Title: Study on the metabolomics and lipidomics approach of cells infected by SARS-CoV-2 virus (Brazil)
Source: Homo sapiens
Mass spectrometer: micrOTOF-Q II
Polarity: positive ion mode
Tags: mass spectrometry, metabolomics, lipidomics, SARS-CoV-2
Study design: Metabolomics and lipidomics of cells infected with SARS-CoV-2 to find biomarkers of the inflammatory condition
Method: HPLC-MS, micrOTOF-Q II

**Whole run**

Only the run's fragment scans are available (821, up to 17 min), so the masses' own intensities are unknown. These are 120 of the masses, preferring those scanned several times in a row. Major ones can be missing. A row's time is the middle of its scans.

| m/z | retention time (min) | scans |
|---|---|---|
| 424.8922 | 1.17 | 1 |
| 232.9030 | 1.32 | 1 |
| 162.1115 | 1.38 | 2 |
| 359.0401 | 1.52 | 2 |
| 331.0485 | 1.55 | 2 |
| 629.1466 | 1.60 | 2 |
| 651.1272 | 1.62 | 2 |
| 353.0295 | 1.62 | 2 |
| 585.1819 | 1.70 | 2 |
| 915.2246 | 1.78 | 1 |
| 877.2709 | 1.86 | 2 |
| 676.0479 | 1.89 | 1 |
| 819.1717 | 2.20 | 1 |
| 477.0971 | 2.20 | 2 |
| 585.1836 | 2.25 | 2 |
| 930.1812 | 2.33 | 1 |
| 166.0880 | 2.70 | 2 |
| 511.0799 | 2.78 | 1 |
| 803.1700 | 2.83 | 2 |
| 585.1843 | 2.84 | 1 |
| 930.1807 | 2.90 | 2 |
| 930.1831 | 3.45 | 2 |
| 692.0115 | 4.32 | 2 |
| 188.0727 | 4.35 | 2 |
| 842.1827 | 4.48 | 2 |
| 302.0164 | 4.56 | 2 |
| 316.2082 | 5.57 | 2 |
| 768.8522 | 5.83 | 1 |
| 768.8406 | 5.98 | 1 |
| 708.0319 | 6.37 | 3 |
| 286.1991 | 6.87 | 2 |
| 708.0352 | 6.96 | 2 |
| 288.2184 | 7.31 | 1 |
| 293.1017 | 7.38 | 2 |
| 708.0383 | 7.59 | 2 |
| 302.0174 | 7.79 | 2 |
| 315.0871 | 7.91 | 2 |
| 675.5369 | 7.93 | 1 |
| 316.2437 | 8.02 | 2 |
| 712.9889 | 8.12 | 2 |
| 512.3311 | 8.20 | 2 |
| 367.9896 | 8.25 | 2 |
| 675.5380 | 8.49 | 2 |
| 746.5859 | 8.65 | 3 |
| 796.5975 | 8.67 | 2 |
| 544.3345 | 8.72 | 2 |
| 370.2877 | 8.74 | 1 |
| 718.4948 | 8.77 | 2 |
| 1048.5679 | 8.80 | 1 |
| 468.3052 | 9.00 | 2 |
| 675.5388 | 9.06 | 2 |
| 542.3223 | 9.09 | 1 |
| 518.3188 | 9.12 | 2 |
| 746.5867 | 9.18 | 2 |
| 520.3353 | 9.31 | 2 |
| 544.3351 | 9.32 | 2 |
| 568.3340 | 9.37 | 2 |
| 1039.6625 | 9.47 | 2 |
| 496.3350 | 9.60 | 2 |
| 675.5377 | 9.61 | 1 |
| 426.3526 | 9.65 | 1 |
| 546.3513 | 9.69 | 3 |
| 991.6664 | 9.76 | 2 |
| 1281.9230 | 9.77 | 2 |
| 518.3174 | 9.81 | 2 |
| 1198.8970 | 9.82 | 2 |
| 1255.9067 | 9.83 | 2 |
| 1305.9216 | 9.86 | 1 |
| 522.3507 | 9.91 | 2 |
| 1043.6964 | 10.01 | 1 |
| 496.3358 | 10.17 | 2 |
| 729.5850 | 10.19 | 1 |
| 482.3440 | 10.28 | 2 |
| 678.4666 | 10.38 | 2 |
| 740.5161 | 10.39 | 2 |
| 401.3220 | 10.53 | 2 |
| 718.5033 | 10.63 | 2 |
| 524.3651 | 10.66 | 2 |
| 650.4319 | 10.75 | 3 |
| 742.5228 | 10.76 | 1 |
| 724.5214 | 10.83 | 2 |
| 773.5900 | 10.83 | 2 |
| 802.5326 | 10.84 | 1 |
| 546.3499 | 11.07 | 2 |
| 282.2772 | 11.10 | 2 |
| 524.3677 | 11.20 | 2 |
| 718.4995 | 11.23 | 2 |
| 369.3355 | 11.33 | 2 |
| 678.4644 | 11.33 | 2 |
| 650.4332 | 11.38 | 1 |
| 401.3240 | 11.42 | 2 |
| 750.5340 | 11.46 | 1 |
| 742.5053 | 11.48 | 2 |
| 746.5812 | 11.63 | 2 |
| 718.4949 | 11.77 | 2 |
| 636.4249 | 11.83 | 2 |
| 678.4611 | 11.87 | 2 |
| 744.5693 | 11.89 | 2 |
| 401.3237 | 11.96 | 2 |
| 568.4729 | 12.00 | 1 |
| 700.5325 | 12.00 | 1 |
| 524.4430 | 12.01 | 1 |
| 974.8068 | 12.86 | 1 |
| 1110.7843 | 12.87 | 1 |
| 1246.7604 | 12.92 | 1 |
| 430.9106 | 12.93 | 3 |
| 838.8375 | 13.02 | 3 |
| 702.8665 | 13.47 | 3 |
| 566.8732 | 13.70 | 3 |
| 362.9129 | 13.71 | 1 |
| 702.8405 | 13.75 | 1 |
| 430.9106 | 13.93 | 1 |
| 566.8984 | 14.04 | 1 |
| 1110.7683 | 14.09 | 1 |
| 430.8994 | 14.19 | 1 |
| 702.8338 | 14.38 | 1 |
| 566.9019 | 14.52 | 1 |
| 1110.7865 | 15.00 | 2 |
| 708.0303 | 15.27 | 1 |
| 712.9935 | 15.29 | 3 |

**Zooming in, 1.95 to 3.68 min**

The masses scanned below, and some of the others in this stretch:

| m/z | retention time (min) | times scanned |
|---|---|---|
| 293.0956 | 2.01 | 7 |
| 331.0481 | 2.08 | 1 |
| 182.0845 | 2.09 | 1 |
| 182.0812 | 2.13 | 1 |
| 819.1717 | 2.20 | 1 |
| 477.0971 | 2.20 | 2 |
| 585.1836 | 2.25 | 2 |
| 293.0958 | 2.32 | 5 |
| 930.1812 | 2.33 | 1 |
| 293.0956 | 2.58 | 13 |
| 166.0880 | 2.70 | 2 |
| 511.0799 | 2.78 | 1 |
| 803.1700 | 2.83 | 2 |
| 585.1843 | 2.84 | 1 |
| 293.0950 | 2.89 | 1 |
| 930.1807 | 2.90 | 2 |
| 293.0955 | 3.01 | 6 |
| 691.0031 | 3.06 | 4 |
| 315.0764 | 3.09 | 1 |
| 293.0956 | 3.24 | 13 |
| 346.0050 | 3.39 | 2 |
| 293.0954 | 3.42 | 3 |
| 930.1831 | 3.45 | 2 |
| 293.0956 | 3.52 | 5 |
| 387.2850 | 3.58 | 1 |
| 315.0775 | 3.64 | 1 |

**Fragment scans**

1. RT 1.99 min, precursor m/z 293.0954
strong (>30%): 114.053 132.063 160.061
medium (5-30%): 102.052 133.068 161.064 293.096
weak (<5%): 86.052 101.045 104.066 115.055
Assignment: The ion is C10H17N2O8+. This scan alone may not settle the call.

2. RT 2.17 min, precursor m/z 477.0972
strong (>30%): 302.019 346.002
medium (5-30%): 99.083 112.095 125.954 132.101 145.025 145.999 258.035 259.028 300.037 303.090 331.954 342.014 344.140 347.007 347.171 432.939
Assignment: Formula candidates: C14H23N4NaO11P+ 0.15.

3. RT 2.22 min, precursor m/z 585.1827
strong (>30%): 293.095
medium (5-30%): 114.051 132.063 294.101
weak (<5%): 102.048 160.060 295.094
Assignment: The ion is C20H33N4O16+. (p = 0.98). Class: Carboxylic acids and derivatives.
Annotated peaks: 293.095: C10H17N2O8+

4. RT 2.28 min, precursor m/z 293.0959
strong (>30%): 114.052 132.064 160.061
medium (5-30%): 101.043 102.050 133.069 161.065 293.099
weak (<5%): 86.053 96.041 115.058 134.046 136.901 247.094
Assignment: Likely EDTA, O=C(O)CN(CCN(CC(=O)O)CC(=O)O)CC(=O)O (C10H16N2O8, [M+H]+). (p = 0.80). Class: Carboxylic acids and derivatives. This scan alone may not settle the call.
Ranked candidates for C10H16N2O8 [M+H]+: EDTA, O=C(O)CN(CCN(CC(=O)O)CC(=O)O)CC(=O)O 0.80 | not listed 0.20
Annotated peaks: 293.099: precursor | 160.061: C6H10NO4+ (piece *CCN(CC(=O)O)CC(=O)O) | 132.064: C5H10NO3+

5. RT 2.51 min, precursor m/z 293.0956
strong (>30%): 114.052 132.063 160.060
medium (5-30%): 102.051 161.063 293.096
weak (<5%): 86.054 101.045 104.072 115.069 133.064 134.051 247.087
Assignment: The ion is C10H17N2O8+. This scan alone may not settle the call.

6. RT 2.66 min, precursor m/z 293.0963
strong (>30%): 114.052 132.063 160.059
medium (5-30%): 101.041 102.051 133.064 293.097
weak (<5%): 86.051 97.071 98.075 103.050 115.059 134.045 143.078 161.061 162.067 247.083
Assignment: The ion is C10H17N2O8+. This scan alone may not settle the call.

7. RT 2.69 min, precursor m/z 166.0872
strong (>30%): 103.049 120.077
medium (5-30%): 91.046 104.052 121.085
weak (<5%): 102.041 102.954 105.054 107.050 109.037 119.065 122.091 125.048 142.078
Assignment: Unassigned.

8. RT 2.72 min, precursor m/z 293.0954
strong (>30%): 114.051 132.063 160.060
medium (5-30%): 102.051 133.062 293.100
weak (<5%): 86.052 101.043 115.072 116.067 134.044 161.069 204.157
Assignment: The ion is C10H17N2O8+. This scan alone may not settle the call.

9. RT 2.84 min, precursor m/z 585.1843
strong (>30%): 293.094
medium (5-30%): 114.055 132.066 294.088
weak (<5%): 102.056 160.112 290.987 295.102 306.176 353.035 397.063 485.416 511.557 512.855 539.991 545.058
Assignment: The ion is C20H33N4O16+. (p = 0.98). Class: Carboxylic acids and derivatives.
Annotated peaks: 132.066: C5H10NO3+ | 114.055: C5H8NO2+

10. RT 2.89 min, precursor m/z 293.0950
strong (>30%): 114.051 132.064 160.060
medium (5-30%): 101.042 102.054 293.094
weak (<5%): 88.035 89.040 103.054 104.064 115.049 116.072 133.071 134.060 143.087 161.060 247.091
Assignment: Likely EDTA, O=C(O)CN(CCN(CC(=O)O)CC(=O)O)CC(=O)O (C10H16N2O8, [M+H]+). (p = 0.90). Class: Carboxylic acids and derivatives.
Ranked candidates for C10H16N2O8 [M+H]+: EDTA, O=C(O)CN(CCN(CC(=O)O)CC(=O)O)CC(=O)O 0.90 | not listed 0.10
Annotated peaks: 293.094: precursor | 160.060: C6H10NO4+ (piece *CCN(CC(=O)O)CC(=O)O) | 132.064: C5H10NO3+ | 102.054: C4H8NO2+

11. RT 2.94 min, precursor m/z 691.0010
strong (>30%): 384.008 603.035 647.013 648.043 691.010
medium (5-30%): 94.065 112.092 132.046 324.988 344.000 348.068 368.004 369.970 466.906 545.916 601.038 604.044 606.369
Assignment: Mass differences fit CO2 to 647.013. By mass alone: 94.065 C6H8N+.

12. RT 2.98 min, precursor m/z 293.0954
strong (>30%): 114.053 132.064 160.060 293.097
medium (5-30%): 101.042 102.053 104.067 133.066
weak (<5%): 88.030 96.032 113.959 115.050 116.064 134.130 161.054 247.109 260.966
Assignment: Likely EDTA, O=C(O)CN(CCN(CC(=O)O)CC(=O)O)CC(=O)O (C10H16N2O8, [M+H]+). (p = 0.88). Class: Carboxylic acids and derivatives. This scan alone may not settle the call.
Ranked candidates for C10H16N2O8 [M+H]+: EDTA, O=C(O)CN(CCN(CC(=O)O)CC(=O)O)CC(=O)O 0.88 | not listed 0.12
Annotated peaks: 293.097: precursor | 160.060: C6H10NO4+ (piece *CCN(CC(=O)O)CC(=O)O) | 132.064: C5H10NO3+

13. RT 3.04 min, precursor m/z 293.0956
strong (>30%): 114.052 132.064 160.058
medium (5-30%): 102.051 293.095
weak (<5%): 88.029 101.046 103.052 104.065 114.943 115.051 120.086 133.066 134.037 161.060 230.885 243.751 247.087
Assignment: The ion is C10H17N2O8+. This scan alone may not settle the call.

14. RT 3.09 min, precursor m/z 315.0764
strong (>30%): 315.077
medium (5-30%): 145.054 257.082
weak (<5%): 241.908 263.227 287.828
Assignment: The ion is C10H16N2NaO8+. Another ion of the same compound would help confirm this.

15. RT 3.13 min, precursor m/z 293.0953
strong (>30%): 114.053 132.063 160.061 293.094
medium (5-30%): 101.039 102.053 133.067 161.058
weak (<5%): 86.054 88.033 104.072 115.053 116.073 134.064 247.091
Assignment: The ion is C10H17N2O8+. This scan alone may not settle the call.

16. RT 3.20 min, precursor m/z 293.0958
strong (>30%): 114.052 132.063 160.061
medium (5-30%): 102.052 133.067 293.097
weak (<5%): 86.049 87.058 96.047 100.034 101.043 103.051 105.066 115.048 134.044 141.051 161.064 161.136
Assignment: The ion is C10H17N2O8+. This scan alone may not settle the call.

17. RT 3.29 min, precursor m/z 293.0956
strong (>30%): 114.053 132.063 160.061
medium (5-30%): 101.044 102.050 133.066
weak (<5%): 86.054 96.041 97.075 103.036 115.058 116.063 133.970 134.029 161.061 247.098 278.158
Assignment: The ion is C10H17N2O8+. This scan alone may not settle the call.

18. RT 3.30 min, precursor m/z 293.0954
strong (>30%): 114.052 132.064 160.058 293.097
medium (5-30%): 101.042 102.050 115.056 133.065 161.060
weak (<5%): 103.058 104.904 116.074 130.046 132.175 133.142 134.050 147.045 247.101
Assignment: The ion is C10H17N2O8+. This scan alone may not settle the call.

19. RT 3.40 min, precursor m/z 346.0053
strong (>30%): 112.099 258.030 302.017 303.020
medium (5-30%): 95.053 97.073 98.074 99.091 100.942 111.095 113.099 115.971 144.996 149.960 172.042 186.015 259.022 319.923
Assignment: Mass differences fit CO2 to 302.017. By mass alone: 99.091 C5H11N2+.

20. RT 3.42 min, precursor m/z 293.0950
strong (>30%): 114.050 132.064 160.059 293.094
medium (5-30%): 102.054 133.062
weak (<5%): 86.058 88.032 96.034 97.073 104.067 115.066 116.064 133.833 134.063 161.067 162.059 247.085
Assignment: The ion is C10H17N2O8+. This scan alone may not settle the call.

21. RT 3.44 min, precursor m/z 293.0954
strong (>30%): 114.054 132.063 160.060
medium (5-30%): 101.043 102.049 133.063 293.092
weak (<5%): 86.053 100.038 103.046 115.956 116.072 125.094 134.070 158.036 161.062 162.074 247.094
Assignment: The ion is C10H17N2O8+. This scan alone may not settle the call.

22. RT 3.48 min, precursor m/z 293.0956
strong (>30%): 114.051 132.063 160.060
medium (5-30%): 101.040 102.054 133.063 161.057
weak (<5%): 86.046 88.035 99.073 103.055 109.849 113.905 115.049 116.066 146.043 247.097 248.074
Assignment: Ion formula probably C10H17N2O8+. This spectrum alone may not be enough to confirm it.

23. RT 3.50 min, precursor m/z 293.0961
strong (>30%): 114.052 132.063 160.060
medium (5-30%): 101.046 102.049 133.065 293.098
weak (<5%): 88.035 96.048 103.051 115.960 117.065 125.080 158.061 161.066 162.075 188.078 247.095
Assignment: The ion is C10H17N2O8+. This scan alone may not settle the call.

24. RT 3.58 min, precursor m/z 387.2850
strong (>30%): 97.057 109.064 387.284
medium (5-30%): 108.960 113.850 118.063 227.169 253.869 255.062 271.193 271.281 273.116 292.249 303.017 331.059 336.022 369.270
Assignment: Ion formula probably C25H39O3+. This scan alone may not settle the call.

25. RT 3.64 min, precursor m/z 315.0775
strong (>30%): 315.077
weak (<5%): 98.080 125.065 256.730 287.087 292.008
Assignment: The ion is C10H16N2NaO8+. Another ion of the same compound would help confirm this.

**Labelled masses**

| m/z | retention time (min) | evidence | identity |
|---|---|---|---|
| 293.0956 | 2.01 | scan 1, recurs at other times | probably C10H17N2O8+ (perhaps background, or a peak's tail) |
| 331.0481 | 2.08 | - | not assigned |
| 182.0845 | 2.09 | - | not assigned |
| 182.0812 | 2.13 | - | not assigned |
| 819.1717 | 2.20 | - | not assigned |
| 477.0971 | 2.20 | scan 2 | not assigned |
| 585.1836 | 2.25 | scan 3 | C20H33N4O16+ |
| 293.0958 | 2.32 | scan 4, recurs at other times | likely EDTA, C10H16N2O8 [M+H]+, usually a lab contaminant (perhaps background, or a peak's tail) |
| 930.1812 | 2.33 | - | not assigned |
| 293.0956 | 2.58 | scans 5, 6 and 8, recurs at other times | probably C10H17N2O8+ (perhaps background, or a peak's tail) |
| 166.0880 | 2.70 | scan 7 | not assigned |
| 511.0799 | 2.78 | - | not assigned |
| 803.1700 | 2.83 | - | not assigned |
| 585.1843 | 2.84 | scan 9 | C20H33N4O16+ |
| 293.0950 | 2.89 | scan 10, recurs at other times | likely EDTA, C10H16N2O8 [M+H]+, usually a lab contaminant (perhaps background, or a peak's tail) |
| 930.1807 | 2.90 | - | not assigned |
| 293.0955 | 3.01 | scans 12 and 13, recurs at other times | likely EDTA, C10H16N2O8 [M+H]+, usually a lab contaminant (perhaps background, or a peak's tail) |
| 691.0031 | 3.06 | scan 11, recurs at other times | not assigned (perhaps background, or a peak's tail) |
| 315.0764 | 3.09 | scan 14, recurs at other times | probably C10H16N2NaO8+ (perhaps background, or a peak's tail) |
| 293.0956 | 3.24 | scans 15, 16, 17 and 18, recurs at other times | probably C10H17N2O8+ (perhaps background, or a peak's tail) |
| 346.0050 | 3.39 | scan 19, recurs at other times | not assigned (perhaps background, or a peak's tail) |
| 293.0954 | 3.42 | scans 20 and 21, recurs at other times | probably C10H17N2O8+ (perhaps background, or a peak's tail) |
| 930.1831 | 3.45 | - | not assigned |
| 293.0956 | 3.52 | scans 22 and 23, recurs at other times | tentatively C10H17N2O8+ (perhaps background, or a peak's tail) |
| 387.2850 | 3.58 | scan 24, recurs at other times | tentatively C25H39O3+ (perhaps background, or a peak's tail) |
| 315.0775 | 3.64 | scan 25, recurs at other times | probably C10H16N2NaO8+ (perhaps background, or a peak's tail) |